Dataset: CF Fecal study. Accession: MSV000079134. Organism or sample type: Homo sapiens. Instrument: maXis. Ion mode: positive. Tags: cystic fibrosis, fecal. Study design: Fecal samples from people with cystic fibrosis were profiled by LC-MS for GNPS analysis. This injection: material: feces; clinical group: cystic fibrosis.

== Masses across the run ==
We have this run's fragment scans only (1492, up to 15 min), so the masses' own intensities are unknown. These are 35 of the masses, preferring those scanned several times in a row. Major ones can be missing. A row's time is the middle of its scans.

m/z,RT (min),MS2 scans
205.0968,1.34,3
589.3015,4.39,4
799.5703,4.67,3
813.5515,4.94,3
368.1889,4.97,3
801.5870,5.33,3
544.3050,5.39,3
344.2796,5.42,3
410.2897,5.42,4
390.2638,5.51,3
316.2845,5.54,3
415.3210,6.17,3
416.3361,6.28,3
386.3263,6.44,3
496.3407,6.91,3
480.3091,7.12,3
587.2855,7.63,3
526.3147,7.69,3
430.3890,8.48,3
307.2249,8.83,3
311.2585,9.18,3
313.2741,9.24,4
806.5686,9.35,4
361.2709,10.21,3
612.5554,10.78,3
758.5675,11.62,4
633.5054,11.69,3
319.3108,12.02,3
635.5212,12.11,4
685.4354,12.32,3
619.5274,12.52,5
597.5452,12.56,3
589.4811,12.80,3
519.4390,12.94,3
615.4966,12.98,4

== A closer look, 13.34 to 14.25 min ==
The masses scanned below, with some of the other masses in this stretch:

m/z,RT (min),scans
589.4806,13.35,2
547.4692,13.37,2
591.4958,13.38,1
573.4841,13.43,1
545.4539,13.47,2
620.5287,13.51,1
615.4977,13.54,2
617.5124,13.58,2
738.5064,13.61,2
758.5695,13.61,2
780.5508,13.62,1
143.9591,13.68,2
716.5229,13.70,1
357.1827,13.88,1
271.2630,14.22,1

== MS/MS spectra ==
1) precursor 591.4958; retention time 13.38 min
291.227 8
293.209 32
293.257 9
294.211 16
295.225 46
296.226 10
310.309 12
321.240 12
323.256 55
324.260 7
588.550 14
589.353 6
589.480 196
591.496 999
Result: Ion formula C35H68NaO5+; adduct and structure open.

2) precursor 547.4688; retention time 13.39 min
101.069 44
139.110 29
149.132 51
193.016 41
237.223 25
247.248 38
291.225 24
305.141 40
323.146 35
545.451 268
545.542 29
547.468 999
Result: Ion formula probably C33H64NaO4+. This ion alone may not settle the call.

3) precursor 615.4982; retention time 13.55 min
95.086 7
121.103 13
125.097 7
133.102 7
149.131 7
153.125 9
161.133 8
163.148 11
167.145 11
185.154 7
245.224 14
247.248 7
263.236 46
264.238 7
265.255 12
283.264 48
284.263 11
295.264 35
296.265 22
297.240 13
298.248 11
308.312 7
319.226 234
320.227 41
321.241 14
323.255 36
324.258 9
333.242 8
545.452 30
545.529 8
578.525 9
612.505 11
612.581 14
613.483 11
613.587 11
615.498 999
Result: Ion formula probably C37H68NaO5+. A better scan would help confirm this.
Peaks:
  m/z 153.125 C8H18NaO+
  m/z 163.148 C12H19+
  m/z 283.264 C18H35O2+
  m/z 295.264 C19H35O2+
  m/z 323.255 C18H36NaO3+
  m/z 615.498 C37H68NaO5+ precursor

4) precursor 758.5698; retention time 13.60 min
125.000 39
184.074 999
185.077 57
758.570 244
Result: Level 3: PC 34:2 | C42H80NO8P | [M+H]+. Sum composition; the individual chains are not resolved.
Peaks:
  m/z 184.074 C5H15NO4P+
  m/z 758.570 C42H81NO8P+ precursor

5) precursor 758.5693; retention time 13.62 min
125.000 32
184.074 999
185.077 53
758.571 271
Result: Fragments are those of a phosphatidylcholine. Mass fits PC 34:2, C42H80NO8P, as [M+H]+.

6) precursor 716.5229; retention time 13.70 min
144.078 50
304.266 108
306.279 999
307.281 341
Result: [M+H]+ of C39H74NO8P: LNAPE 16:0/N-18:2, CCCCCC=CCC=CCCCCCCCC(=O)NCCOP(=O)(O)OCC(O)COC(=O)CCCCCCCCCCCCCCC, or an isomer much like it. Class: Glycerophospholipids.
Structure candidates for C39H74NO8P [M+H]+, most likely first:
  41% LNAPE 16:0/N-18:2, CCCCCC=CCC=CCCCCCCCC(=O)NCCOP(=O)(O)OCC(O)COC(=O)CCCCCCCCCCCCCCC
  7% CCCCCC=CCC=CCCCCCCCC(=O)NCCOP(=O)(O)OCC(COCCCCCCCCCCCCCC)OC(C)=O
  5% CCCCCC=CCC=CCCCCCCCC(=O)NCCOP(=O)(O)OCC(COCCCCCCCCCCC(C)C)OC(=O)CC
  47% not listed
Peaks:
  m/z 306.279 C20H36NO+

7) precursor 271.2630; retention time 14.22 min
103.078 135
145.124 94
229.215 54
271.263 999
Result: Ion C17H35O2+, likely [M+H]+ of C17H34O2; structure open.

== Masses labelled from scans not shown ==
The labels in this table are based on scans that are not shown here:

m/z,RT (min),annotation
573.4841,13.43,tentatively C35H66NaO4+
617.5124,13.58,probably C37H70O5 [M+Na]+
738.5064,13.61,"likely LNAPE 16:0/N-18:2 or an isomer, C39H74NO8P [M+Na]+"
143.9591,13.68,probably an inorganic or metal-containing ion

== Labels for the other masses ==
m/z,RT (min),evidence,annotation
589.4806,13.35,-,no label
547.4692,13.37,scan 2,tentatively C33H64NaO4+
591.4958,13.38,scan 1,probably C35H68NaO5+
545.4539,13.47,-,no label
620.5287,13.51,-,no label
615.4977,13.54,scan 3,tentatively C37H68NaO5+
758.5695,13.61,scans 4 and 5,"PC 34:2, C42H80NO8P [M+H]+"
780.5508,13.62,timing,probably [M+Na]+ of the molecule that gives 758.5695 (PC 34:2)
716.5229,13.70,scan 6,"LNAPE 16:0/N-18:2 or an isomer, C39H74NO8P [M+H]+"
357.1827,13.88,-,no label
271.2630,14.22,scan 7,probably C17H34O2 [M+H]+

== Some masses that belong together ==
- At 13.61 min, 2 masses probably come from one molecule, PC 34:2 (C42H80NO8P): 758.5695 [M+H]+ and 780.5508 [M+Na]+.